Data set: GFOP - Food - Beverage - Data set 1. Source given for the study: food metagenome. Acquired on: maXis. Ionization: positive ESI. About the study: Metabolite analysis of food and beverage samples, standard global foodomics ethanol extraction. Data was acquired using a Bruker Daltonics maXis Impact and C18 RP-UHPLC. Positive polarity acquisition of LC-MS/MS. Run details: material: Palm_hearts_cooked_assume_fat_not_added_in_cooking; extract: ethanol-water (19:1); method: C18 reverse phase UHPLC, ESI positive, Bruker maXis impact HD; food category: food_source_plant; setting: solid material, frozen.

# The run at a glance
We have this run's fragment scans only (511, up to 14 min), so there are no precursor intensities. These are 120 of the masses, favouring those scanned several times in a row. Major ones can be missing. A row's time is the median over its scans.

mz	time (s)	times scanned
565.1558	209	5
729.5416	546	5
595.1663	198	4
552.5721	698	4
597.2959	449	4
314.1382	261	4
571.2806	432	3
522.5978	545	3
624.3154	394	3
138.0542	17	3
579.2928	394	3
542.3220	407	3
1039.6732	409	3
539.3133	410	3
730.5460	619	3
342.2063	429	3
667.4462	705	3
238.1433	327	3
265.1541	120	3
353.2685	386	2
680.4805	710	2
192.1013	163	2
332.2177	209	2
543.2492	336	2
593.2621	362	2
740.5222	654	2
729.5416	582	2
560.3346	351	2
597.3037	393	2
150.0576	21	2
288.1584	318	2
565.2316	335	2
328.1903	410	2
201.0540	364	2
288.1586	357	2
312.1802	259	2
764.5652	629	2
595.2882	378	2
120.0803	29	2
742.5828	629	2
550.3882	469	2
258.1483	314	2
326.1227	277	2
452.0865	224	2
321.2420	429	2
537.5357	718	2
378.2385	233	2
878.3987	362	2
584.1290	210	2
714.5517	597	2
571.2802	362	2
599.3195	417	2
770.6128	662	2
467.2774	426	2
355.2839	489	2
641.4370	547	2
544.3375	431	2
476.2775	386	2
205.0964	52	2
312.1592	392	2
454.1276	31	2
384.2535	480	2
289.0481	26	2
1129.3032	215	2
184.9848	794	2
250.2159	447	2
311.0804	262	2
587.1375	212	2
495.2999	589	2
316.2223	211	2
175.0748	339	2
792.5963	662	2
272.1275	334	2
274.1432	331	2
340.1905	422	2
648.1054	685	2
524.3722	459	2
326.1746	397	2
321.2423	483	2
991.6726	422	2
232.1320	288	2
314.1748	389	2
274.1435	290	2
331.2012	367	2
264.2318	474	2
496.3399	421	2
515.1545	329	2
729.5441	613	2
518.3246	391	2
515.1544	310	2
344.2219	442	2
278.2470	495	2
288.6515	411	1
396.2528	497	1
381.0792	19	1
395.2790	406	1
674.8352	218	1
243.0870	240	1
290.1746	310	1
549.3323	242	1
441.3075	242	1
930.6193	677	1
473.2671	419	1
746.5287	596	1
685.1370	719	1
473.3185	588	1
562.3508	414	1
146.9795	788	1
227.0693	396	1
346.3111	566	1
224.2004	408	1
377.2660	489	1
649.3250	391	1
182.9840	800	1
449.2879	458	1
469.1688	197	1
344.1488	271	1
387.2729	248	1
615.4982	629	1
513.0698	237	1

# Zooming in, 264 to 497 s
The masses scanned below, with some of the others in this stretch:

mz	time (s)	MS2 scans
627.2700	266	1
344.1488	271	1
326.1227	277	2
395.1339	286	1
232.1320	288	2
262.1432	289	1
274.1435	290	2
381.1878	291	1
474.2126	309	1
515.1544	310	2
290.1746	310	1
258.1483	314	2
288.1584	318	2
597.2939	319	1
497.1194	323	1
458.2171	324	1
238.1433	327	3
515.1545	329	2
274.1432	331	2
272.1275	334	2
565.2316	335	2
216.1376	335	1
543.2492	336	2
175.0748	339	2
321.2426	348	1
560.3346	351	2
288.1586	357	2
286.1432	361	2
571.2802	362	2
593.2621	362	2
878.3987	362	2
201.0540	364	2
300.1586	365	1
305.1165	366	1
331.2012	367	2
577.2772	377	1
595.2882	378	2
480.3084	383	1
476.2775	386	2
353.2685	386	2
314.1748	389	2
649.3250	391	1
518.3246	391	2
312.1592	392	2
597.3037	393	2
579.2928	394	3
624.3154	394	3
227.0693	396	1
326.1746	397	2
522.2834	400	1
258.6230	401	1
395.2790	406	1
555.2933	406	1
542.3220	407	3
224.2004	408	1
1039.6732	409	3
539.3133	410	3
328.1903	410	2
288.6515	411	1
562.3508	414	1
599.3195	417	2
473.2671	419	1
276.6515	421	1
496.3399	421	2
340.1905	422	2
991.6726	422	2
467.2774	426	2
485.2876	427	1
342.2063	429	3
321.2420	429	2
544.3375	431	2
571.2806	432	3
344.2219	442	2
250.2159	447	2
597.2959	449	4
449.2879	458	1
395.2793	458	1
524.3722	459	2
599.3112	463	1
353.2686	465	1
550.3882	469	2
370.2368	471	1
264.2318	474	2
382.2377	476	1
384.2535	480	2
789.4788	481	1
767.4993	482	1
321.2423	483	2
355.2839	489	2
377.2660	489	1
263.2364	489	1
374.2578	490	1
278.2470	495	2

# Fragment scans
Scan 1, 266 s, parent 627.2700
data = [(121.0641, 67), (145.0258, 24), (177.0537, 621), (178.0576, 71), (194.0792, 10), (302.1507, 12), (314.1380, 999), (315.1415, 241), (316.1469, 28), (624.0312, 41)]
Ion formula C36H39N2O8+; adduct and structure open. Class: Phenols.
Peak assignments:
- 121.0641 C8H9O+
- 177.0537 C10H9O3+
- 314.1380 C18H20NO4+

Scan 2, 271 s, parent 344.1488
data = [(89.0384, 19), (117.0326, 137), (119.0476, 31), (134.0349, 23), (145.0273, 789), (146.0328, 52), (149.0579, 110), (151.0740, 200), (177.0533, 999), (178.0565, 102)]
[M+H]+ of n-feruloyl-3-methoxytyramine (C19H21NO5); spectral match. COc1cc(C=CC(O)=NCCc2ccc(O)c(OC)c2)ccc1O.
Peak assignments:
- 117.0326 C8H5O+
- 119.0476 C8H7O+
- 145.0273 C9H5O2+
- 149.0579 C9H9O2+
- 151.0740 C9H11O2+
- 177.0533 C10H9O3+

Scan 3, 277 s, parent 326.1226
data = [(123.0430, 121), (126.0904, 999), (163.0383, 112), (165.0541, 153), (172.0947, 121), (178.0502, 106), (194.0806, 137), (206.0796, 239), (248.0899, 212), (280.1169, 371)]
Ion formula C15H20NO7+; adduct and structure open.
Peak assignments:
- 123.0430 C7H7O2+
- 126.0904 C7H12NO+
- 163.0383 C9H7O3+
- 165.0541 C9H9O3+
- 178.0502 C9H8NO3+
- 194.0806 C10H12NO3+
- 206.0796 C11H12NO3+
- 248.0899 C13H14NO4+ loss of C2H6O3
- 280.1169 C14H18NO5+ loss of CH2O2

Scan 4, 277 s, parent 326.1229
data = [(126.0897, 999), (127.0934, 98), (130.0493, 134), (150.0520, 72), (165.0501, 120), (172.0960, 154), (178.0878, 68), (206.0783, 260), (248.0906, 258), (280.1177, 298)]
Ion formula C15H20NO7+; adduct and structure open.
Peak assignments:
- 126.0897 C7H12NO+
- 130.0493 C5H8NO3+
- 172.0960 C8H14NO3+
- 248.0906 C13H14NO4+ loss of C2H6O3
- 280.1177 C14H18NO5+ loss of CH2O2

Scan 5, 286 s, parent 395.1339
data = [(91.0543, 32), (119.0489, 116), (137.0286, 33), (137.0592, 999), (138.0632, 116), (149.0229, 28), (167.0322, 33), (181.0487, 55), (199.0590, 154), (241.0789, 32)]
Likely formula C19H22O9 ([M+H]+, ion C19H23O9+).
Peak assignments:
- 119.0489 C8H7O+
- 137.0592 C8H9O2+
- 181.0487 C9H9O4+
- 199.0590 C9H11O5+

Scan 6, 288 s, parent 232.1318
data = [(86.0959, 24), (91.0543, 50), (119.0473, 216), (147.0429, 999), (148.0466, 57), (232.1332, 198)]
Ion formula C14H18NO2+; adduct and structure open. Class: Cinnamic acids and derivatives.
Peak assignments:
- 91.0543 C7H7+
- 147.0429 C9H7O2+ loss of C5H11N
- 232.1332 C14H18NO2+ precursor

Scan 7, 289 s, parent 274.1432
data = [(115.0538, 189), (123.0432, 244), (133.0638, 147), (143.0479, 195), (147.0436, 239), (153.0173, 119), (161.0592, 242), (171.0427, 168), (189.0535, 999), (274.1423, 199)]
[M+H]+ of C16H19NO3; best candidate, uncertain: O=C(C=CC=Cc1ccc(O)c(O)c1)N1CCCCC1.
Peak assignments:
- 115.0538 C9H7+
- 123.0432 C7H7O2+
- 133.0638 C9H9O+
- 143.0479 C10H7O+
- 147.0436 C9H7O2+
- 161.0592 C10H9O2+
- 171.0427 C11H7O2+
- 189.0535 C11H9O3+ loss of C5H11N
- 274.1423 C16H20NO3+ precursor
Ranked candidates for C16H19NO3 [M+H]+:
- O=C(C=CC=Cc1ccc(O)c(O)c1)N1CCCCC1: 0.65
- O=C(C=CC=Cc1cccc(O)c1O)N1CCCCC1 (in silico): 0.03
- none of these: 0.32

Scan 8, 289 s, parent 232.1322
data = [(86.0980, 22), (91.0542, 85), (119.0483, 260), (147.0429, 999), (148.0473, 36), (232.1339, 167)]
Ion formula C14H18NO2+; adduct and structure open.
Peak assignments:
- 91.0542 C7H7+
- 119.0483 C8H7O+
- 147.0429 C9H7O2+ loss of C5H11N
- 232.1339 C14H18NO2+ precursor

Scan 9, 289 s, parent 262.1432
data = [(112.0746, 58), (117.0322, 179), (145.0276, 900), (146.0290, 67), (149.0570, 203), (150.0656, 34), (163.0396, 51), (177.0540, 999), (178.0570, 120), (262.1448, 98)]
Ion formula C15H20NO3+; adduct and structure open. Class: Cinnamic acids and derivatives.
Peak assignments:
- 112.0746 C6H10NO+
- 117.0322 C8H5O+
- 145.0276 C9H5O2+
- 177.0540 C10H9O3+ loss of C5H11N
- 262.1448 C15H20NO3+ precursor

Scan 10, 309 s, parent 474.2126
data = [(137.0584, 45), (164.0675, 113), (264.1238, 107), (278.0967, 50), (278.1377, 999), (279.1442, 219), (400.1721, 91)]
Tentative composition C25H32NO8+.
Peak assignments:
- 137.0584 C8H9O2+
- 264.1238 C14H18NO4+
- 278.1377 C15H20NO4+
- 279.1442 C12H23O7+
- 400.1721 C22H26NO6+ loss of C3H6O2

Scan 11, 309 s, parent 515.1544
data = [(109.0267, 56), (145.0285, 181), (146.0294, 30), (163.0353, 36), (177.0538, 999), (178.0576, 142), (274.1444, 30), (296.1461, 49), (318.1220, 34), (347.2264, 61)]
Likely formula C26H26O11 ([M+H]+, ion C26H27O11+). Class: Cinnamic acids and derivatives.
Peak assignments:
- 109.0267 C6H5O2+
- 145.0285 C9H5O2+
- 177.0538 C10H9O3+
Ranked candidates for C26H28O12 [M+H-H2O]+:
- COc1cc(C=CC(=O)OC2C(O)C(O)C(O)C(OC(=O)C=Cc3ccc(O)c(OC)c3)C2O)ccc1O: 0.09
- COc1cc(C=CC(=O)OC2C(O)C(O)C(OC(=O)C=Cc3ccc(O)c(OC)c3)C(O)C2O)ccc1O: 0.06
- none of these: 0.85

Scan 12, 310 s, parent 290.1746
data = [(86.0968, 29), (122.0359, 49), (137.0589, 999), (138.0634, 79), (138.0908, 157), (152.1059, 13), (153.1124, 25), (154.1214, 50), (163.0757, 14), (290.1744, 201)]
Ion formula C17H24NO3+; adduct and structure open. Class: Phenols.
Peak assignments:
- 137.0589 C8H9O2+
- 138.0908 C8H12NO+
- 154.1214 C9H16NO+
- 290.1744 C17H24NO3+ precursor

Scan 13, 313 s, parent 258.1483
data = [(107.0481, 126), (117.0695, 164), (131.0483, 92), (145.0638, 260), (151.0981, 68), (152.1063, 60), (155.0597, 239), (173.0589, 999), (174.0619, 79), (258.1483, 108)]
Ion formula C16H20NO2+; adduct and structure open.
Peak assignments:
- 107.0481 C7H7O+
- 117.0695 C9H9+
- 131.0483 C9H7O+
- 145.0638 C10H9O+
- 152.1063 C9H14NO+
- 173.0589 C11H9O2+ loss of C5H11N
- 258.1483 C16H20NO2+ precursor

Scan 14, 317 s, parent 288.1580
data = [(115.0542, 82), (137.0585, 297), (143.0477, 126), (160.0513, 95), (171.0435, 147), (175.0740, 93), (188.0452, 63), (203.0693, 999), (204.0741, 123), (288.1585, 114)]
Ion formula C17H22NO3+; adduct and structure open. Class: Phenols.
Peak assignments:
- 115.0542 C9H7+
- 137.0585 C8H9O2+
- 143.0477 C10H7O+
- 171.0435 C11H7O2+
- 175.0740 C11H11O2+
- 203.0693 C12H11O3+ loss of C5H11N
- 288.1585 C17H22NO3+ precursor

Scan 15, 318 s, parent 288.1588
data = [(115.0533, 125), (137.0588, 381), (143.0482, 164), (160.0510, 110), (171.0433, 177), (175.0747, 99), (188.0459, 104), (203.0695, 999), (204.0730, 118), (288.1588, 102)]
Ion formula C17H22NO3+; adduct and structure open. Class: Phenols.
Peak assignments:
- 115.0533 C9H7+
- 137.0588 C8H9O2+
- 143.0482 C10H7O+
- 160.0510 C10H8O2+•
- 171.0433 C11H7O2+
- 175.0747 C11H11O2+
- 188.0459 C11H8O3+•
- 203.0695 C12H11O3+ loss of C5H11N
- 288.1588 C17H22NO3+ precursor

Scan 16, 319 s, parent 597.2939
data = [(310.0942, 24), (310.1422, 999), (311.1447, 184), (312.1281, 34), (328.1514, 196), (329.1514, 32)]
[2M+Na]+ of C17H21NO3; best candidate, uncertain: Feruperin, COc1cc(C=CC=CC(=O)N2CCCCC2)ccc1O. Class: Phenols. This ion alone may not settle the call.

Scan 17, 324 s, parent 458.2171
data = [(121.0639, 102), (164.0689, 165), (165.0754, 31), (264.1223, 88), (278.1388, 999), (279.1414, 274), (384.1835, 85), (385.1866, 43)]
Tentative formulas, best first: C25H32NO7+, score 0.73. Under C25H32NO7+: assigned ions: 278.1388 C15H20NO4+, 264.1223 C14H18NO4+, 164.0689 C9H10NO2+, 121.0639 C8H9O+.

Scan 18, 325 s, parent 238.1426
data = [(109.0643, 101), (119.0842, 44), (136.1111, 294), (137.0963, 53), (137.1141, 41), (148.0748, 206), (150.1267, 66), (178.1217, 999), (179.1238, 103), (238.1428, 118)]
Likely formula C13H19NO3 ([M+H]+, ion C13H20NO3+).
Peak assignments:
- 109.0643 C7H9O+
- 119.0842 C9H11+
- 136.1111 C9H14N+
- 137.0963 C9H13O+
- 148.0748 C9H10NO+ loss of C4H10O2
- 150.1267 C10H16N+ loss of C3H4O3
- 178.1217 C11H16NO+ loss of C2H4O2
- 238.1428 C13H20NO3+ precursor

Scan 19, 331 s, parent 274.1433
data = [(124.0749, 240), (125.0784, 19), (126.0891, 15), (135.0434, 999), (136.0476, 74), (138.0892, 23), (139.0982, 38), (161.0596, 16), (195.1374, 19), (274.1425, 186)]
[M+H]+ of C16H19NO3, probably Piperamide-C5:1, O=C(C=CCCc1ccc2c(c1)OCO2)N1CCCC1. Class: Benzodioxoles.
Peak assignments:
- 124.0749 C7H10NO+
- 135.0434 C8H7O2+ methylenedioxybenzyl or methoxybenzoyl
- 274.1425 C16H20NO3+ precursor
Ranked candidates for C16H19NO3 [M+H]+:
- Piperamide-C5:1, O=C(C=CCCc1ccc2c(c1)OCO2)N1CCCC1: 0.71
- none of these: 0.29

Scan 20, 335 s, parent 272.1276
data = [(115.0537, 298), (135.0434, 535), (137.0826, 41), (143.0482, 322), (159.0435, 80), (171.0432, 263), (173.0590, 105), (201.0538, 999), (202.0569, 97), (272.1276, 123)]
Neutral formula C16H17NO3 ([M+H]+); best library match Piperyline, SMILES O=C(C=CC=Cc1ccc2c(c1)OCO2)N1CCCC1. (Benzodioxoles).
Peak assignments:
- 115.0537 C9H7+
- 135.0434 C8H7O2+
- 143.0482 C10H7O+
- 159.0435 C10H7O2+
- 171.0432 C11H7O2+
- 173.0590 C11H9O2+ loss of C5H9NO
- 201.0538 C12H9O3+ loss of C4H9N
- 272.1276 C16H18NO3+ precursor

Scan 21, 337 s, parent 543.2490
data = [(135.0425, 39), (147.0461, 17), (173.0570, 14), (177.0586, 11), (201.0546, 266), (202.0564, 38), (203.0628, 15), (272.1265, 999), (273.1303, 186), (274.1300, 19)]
Appears at about the same time as scan 20, and together they fit one molecule, C16H17NO3, as [M+H]+ there and [2M+H]+ here. That would make the ion C32H35N2O6+.
Peak assignments:
- 201.0546 C12H9O3+
- 272.1265 C16H18NO3+

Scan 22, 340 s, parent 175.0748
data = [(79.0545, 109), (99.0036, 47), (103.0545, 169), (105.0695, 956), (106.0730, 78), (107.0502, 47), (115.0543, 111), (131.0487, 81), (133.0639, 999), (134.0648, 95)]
Ion formula C11H11O2+; adduct and structure open.
Peak assignments:
- 79.0545 C6H7+ loss of C5H4O2
- 103.0545 C8H7+ loss of C3H4O2
- 105.0695 C8H9+ loss of C3H2O2
- 115.0543 C9H7+ loss of C2H4O2
- 131.0487 C9H7O+ loss of C2H4O
- 133.0639 C9H9O+ loss of C2H2O

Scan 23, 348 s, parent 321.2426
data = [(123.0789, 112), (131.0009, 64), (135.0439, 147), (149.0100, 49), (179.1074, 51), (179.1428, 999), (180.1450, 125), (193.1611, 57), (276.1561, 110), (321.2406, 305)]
Tentative formulas, best first: C20H33O3+, score 0.75. Top candidate: [M+H]+ of C20H32O3. Under C20H33O3+: fragment formulas: 179.1428 C12H19O+, 135.0439 C8H7O2+, 123.0789 C8H11O+.

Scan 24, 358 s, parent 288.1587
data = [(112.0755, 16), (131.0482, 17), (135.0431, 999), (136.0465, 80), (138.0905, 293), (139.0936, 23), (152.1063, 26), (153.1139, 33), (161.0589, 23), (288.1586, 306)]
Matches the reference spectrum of Piperanine. Formula C17H21NO3, ion [M+H]+, structure C(CC=CC(=O)N1CCCCC1)c1ccc2c(c1)OCO2. Class: Organoheterocyclic compounds / Benzodioxoles.
Peak assignments:
- 131.0482 C9H7O+
- 135.0431 C8H7O2+ methylenedioxybenzyl or methoxybenzoyl
- 138.0905 C8H12NO+
- 152.1063 C9H14NO+
- 161.0589 C10H9O2+
- 288.1586 C17H22NO3+ precursor

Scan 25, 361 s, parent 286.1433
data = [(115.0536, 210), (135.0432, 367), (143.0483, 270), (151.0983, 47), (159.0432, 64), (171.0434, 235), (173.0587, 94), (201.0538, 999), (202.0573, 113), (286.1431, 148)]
Putatively Piperine (C17H19NO3, [M+H]+): O=C(C=CC=Cc1ccc2c(c1)OCO2)N1CCCCC1. (Alkaloids and derivatives).
Peak assignments:
- 115.0536 C9H7+
- 135.0432 C8H7O2+
- 143.0483 C10H7O+
- 159.0432 C10H7O2+
- 171.0434 C11H7O2+
- 173.0587 C11H9O2+
- 201.0538 C12H9O3+ loss of C5H11N
- 286.1431 C17H20NO3+ precursor

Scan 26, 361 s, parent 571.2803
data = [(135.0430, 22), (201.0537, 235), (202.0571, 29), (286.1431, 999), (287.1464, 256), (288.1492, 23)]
Ion formula C34H39N2O6+; adduct and structure open. Class: Benzodioxoles.
Peak assignments:
- 201.0537 C12H9O3+
- 286.1431 C17H20NO3+

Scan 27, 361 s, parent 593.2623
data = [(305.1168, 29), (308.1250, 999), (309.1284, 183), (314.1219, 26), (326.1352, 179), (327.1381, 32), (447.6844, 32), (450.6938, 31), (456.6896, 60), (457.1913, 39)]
Ion formula C34H38N2NaO6+; adduct and structure open.

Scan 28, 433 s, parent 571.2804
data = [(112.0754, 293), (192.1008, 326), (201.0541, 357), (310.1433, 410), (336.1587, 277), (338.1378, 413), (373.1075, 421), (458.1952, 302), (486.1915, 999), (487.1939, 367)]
Ion formula C34H39N2O6+; adduct and structure open.
Peak assignments:
- 112.0754 C6H10NO+
- 192.1008 C11H14NO2+
- 201.0541 C12H9O3+
- 310.1433 C19H20NO3+
- 336.1587 C21H22NO3+
- 338.1378 C20H20NO4+
- 373.1075 C23H17O5+
- 458.1952 C28H28NO5+

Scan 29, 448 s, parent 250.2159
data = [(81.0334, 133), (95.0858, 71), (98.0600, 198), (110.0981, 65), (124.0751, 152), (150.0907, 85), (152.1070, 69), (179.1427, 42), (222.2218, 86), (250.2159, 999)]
A weak lead: FA 12:2 amide of pyrrolidine, C16H27NO, [M+H]+.
Peak assignments:
- 81.0334 C5H5O+
- 95.0858 C7H11+
- 98.0600 C5H8NO+
- 124.0751 C7H10NO+
- 150.0907 C9H12NO+
- 152.1070 C9H14NO+ loss of C7H14
- 179.1427 C12H19O+ loss of C4H9N
- 222.2218 C15H28N+ loss of CO
- 250.2159 C16H28NO+ precursor

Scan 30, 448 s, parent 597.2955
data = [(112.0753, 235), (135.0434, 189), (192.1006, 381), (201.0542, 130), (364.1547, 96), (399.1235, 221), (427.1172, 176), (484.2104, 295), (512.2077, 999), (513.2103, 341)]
Likely formula C36H40N2O6 ([M+H]+, ion C36H41N2O6+). Class: Benzodioxoles.
Peak assignments:
- 112.0753 C6H10NO+
- 135.0434 C8H7O2+
- 192.1006 C11H14NO2+
- 201.0542 C12H9O3+
- 364.1547 C22H22NO4+
- 399.1235 C25H19O5+
- 427.1172 C26H19O6+
- 484.2104 C30H30NO5+

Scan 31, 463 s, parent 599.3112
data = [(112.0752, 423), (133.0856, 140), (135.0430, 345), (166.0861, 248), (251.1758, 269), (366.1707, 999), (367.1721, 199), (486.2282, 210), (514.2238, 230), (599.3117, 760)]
Likely formula C36H42N2O6 ([M+H]+, ion C36H43N2O6+). Class: Benzodioxoles.
Peak assignments:
- 112.0752 C6H10NO+
- 135.0430 C8H7O2+
- 166.0861 C9H12NO2+
- 251.1758 C14H23N2O2+
- 599.3117 C36H43N2O6+ precursor
Ranked candidates for C36H42N2O6 [M+H]+:
- O=C(C1C(C=Cc2ccc3c(c2)OCO3)C(CCC=Cc2ccc3c(c2)OCO3)C1C(=O)N1CCCCC1)N1CCCCC1 (in silico): 0.11
- O=C(C1C=CC(c2ccc3c(c2)OCO3)C(CCC=Cc2ccc3c(c2)OCO3)C1C(=O)N1CCCCC1)N1CCCCC1 (in silico): 0.04
- none of these: 0.85

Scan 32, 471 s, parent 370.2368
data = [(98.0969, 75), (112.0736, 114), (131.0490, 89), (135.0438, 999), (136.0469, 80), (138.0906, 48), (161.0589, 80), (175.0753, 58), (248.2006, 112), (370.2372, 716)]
[M+H]+ of C23H31NO3; best candidate, uncertain: O=C(C=CCCCCCCC=Cc1ccc2c(c1)OCO2)N1CCCCC1.
Peak assignments:
- 98.0969 C6H12N+
- 131.0490 C9H7O+
- 135.0438 C8H7O2+
- 138.0906 C8H12NO+
- 161.0589 C10H9O2+
- 175.0753 C11H11O2+
- 248.2006 C16H26NO+
- 370.2372 C23H32NO3+ precursor
Ranked candidates for C23H31NO3 [M+H]+:
- O=C(C=CCCCCCCC=Cc1ccc2c(c1)OCO2)N1CCCCC1: 0.59
- none of these: 0.41

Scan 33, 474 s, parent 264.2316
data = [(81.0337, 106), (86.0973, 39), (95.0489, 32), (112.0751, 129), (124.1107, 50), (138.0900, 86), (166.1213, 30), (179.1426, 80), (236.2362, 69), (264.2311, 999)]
A weak lead: FA 12:2 amide of piperidine, C17H29NO, [M+H]+.
Peak assignments:
- 81.0337 C5H5O+
- 86.0973 C5H12N+
- 95.0489 C6H7O+
- 112.0751 C6H10NO+
- 124.1107 C8H14N+
- 138.0900 C8H12NO+
- 166.1213 C10H16NO+ loss of C7H14
- 179.1426 C12H19O+ loss of C5H11N
- 236.2362 C16H30N+ loss of CO
- 264.2311 C17H30NO+ precursor

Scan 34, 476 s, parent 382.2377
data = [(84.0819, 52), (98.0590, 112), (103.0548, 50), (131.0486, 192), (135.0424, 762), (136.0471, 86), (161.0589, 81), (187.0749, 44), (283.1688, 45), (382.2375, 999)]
Tentatively O=C(C=CC=CCCCCCCC=Cc1ccc2c(c1)OCO2)N1CCCC1 or a related isomer (C24H31NO3, [M+H]+). Class: Benzodioxoles.
Peak assignments:
- 98.0590 C5H8NO+
- 103.0548 C8H7+
- 131.0486 C9H7O+
- 135.0424 C8H7O2+
- 161.0589 C10H9O2+
- 187.0749 C12H11O2+
- 283.1688 C19H23O2+ loss of C5H9NO
- 382.2375 C24H32NO3+ precursor

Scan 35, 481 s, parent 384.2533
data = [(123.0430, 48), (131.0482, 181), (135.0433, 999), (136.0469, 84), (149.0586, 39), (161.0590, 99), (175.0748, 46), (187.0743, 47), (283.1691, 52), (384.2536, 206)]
Neutral formula C24H33NO3 ([M+H]+); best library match guineensine, SMILES CC(C)CNC(=O)C=CC=CCCCCCCC=Cc1ccc2c(c1)OCO2. Chain, branch and double-bond positions are not determined.
Peak assignments:
- 123.0430 C7H7O2+
- 131.0482 C9H7O+
- 135.0433 C8H7O2+
- 149.0586 C9H9O2+
- 161.0590 C10H9O2+
- 175.0748 C11H11O2+
- 187.0743 C12H11O2+
- 283.1691 C19H23O2+
- 384.2536 C24H34NO3+ precursor

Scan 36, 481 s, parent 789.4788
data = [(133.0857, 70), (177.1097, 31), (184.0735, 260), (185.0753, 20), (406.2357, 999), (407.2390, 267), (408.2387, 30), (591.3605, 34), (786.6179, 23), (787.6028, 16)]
Elutes with scan 35, and the two masses fit one molecule, C24H33NO3, as [M+H]+ there and [2M+Na]+ here. [2M+Na]+ of C24H33NO3; probably guineensine, CC(C)CNC(=O)C=CC=CCCCCCCC=Cc1ccc2c(c1)OCO2 or a near isomer. This ion alone may not settle the call.

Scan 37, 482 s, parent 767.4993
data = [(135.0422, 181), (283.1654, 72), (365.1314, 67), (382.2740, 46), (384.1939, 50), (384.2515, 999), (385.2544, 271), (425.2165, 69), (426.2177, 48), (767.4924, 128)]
Appears at about the same time as scan 35, and the two masses fit one molecule, C24H33NO3, as [M+H]+ there and [2M+H]+ here. That would make the ion C48H67N2O6+.
Peak assignments:
- 283.1654 C14H23N2O4+
- 365.1314 C29H17+
- 382.2740 C25H36NO2+
- 384.1939 C26H26NO2+
- 384.2515 C24H34NO3+
- 767.4924 C48H67N2O6+ precursor

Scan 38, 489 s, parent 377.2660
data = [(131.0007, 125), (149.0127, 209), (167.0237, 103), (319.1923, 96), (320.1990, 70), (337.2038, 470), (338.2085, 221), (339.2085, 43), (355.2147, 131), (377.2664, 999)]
Ion formula C21H38NaO4+; adduct and structure open. This ion alone may not settle the call. Much of the strong signal is not assigned to this ion.

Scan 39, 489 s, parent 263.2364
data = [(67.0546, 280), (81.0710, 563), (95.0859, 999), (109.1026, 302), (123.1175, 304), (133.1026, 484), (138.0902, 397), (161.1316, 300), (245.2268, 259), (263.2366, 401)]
Ion formula C18H31O+; adduct and structure open. Class: Fatty Acyls.
Peak assignments:
- 67.0546 C5H7+
- 95.0859 C7H11+
- 123.1175 C9H15+
- 161.1316 C12H17+
- 245.2268 C18H29+ loss of H2O
- 263.2366 C18H31O+ precursor

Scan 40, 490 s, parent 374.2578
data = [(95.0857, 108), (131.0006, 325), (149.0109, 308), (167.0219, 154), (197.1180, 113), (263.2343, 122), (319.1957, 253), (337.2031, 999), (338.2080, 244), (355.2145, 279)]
Low-mass fragments fit 95.0857 C7H11+.

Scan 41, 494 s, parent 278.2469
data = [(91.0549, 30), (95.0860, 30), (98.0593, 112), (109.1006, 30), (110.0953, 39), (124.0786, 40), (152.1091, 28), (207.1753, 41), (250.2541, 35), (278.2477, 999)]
A weak lead: FA 14:2 amide of pyrrolidine, C18H31NO, [M+H]+.
Peak assignments:
- 91.0549 C7H7+
- 95.0860 C7H11+
- 98.0593 C5H8NO+
- 109.1006 C8H13+
- 110.0953 C7H12N+
- 278.2477 C18H32NO+ precursor

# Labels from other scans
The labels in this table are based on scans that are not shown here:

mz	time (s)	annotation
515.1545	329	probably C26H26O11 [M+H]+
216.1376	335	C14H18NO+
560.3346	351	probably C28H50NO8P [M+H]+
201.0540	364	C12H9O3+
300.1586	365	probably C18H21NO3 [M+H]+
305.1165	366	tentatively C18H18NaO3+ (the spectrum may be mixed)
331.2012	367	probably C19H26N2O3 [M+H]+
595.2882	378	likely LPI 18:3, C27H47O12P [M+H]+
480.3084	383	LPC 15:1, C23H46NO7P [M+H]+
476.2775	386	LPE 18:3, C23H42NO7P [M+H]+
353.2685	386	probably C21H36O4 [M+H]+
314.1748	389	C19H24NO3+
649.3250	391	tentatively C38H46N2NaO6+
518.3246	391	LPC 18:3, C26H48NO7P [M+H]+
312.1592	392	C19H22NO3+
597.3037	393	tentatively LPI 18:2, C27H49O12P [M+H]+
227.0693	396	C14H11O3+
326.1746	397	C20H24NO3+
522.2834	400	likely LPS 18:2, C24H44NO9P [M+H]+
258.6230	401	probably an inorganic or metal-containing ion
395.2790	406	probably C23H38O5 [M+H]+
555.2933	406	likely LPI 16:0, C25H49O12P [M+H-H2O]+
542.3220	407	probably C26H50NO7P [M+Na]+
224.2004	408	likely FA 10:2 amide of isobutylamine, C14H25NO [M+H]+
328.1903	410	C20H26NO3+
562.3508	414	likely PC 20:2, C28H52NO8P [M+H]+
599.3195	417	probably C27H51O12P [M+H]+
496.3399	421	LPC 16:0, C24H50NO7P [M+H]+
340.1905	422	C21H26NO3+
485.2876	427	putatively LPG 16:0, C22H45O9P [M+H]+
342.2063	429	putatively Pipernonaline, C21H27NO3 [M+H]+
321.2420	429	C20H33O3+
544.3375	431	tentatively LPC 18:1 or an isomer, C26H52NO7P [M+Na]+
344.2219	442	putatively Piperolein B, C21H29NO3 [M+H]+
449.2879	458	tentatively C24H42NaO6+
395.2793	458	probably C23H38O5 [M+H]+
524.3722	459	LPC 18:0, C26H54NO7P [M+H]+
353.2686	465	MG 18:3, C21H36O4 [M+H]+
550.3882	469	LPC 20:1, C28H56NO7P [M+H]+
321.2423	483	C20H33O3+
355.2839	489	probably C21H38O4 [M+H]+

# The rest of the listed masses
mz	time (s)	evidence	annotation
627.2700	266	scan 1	C36H39N2O8+
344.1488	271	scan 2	putatively n-feruloyl-3-methoxytyramine, C19H21NO5 [M+H]+
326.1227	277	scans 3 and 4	C15H20NO7+
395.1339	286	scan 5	probably C19H22O9 [M+H]+
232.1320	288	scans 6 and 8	C14H18NO2+
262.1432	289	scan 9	C15H20NO3+
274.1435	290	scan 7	tentatively O=C(C=CC=Cc1ccc(O)c(O)c1)N1CCCCC1, C16H19NO3 [M+H]+
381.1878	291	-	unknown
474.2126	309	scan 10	tentatively C25H32NO8+
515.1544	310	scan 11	probably C26H26O11 [M+H]+
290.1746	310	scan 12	C17H24NO3+
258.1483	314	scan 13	C16H20NO2+
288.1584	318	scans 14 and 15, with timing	probably [M+H]+ of the molecule that gives 597.2939 (tentatively Feruperin)
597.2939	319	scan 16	tentatively Feruperin, C17H21NO3 [2M+Na]+
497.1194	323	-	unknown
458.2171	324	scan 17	unknown
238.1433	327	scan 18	probably C13H19NO3 [M+H]+
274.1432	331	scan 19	likely Piperamide-C5:1, C16H19NO3 [M+H]+
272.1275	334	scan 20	putatively Piperyline, C16H17NO3 [M+H]+
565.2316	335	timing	probably [2M+Na]+ of the molecule that gives 272.1275 (putatively Piperyline)
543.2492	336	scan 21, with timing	probably [2M+H]+ of the molecule that gives 272.1275 (putatively Piperyline)
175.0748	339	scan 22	C11H11O2+
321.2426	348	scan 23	unknown
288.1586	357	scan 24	putatively Piperanine, C17H21NO3 [M+H]+
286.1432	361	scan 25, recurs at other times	putatively Piperine, C17H19NO3 [M+H]+ (perhaps background, or a peak's tail)
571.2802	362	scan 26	C34H39N2O6+
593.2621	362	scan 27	C34H38N2NaO6+
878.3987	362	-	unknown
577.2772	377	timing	probably [M+H-H2O]+ of the molecule that gives 595.2882 (likely LPI 18:3)
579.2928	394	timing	probably [M+H-H2O]+ of the molecule that gives 597.3037 (tentatively LPI 18:2)
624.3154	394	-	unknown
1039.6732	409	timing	probably [2M+H]+ of the molecule that gives 542.3220 (C26H50NO7P)
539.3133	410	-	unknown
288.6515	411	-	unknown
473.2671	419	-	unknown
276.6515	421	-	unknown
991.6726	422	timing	probably [2M+H]+ of the molecule that gives 496.3399 (LPC 16:0)
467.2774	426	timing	probably [M+H-H2O]+ of the molecule that gives 485.2876 (putatively LPG 16:0)
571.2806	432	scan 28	C34H39N2O6+
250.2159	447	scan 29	tentatively FA 12:2 amide of pyrrolidine, C16H27NO [M+H]+
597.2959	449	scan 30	probably C36H40N2O6 [M+H]+
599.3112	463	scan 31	probably C36H42N2O6 [M+H]+
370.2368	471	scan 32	tentatively O=C(C=CCCCCCCC=Cc1ccc2c(c1)OCO2)N1CCCCC1, C23H31NO3 [M+H]+
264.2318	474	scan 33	tentatively FA 12:2 amide of piperidine, C17H29NO [M+H]+
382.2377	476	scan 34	tentatively O=C(C=CC=CCCCCCCC=Cc1ccc2c(c1)OCO2)N1CCCC1 or an isomer, C24H31NO3 [M+H]+
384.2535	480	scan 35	putatively guineensine or an isomer, C24H33NO3 [M+H]+
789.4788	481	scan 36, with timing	probably [2M+Na]+ of the molecule that gives 384.2535 (putatively guineensine or an isomer)
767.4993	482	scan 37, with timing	probably [2M+H]+ of the molecule that gives 384.2535 (putatively guineensine or an isomer)
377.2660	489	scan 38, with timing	probably [M+Na]+ of the molecule that gives 355.2839 (C21H38O4)
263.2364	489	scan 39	C18H31O+
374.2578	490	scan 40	unknown
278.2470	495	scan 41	tentatively FA 14:2 amide of pyrrolidine, C18H31NO [M+H]+

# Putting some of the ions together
- At 319 s, 2 masses probably come from one molecule, tentatively Feruperin (C17H21NO3): 597.2939 [2M+Na]+ and 288.1584 [M+H]+.
- At 334 s, 3 masses probably come from one molecule, putatively Piperyline (C16H17NO3): 272.1275 [M+H]+, 543.2492 [2M+H]+ and 565.2316 [2M+Na]+.
- At 378 s, 2 masses probably come from one molecule, likely LPI 18:3 (C27H47O12P): 595.2882 [M+H]+ and 577.2772 [M+H-H2O]+.
- At 393 s, 2 masses probably come from one molecule, tentatively LPI 18:2 (C27H49O12P): 597.3037 [M+H]+ and 579.2928 [M+H-H2O]+.
- At 407 s, 2 masses probably come from one molecule, C26H50NO7P: 542.3220 [M+Na]+ and 1039.6732 [2M+H]+.
- At 421 s, 2 masses probably come from one molecule, LPC 16:0 (C24H50NO7P): 496.3399 [M+H]+ and 991.6726 [2M+H]+.
- At 427 s, 2 masses probably come from one molecule, putatively LPG 16:0 (C22H45O9P): 485.2876 [M+H]+ and 467.2774 [M+H-H2O]+.
- At 480 s, 3 masses probably come from one molecule, putatively guineensine or an isomer (C24H33NO3): 384.2535 [M+H]+, 767.4993 [2M+H]+ and 789.4788 [2M+Na]+.
- At 489 s, 2 masses probably come from one molecule, C21H38O4: 355.2839 [M+H]+ and 377.2660 [M+Na]+.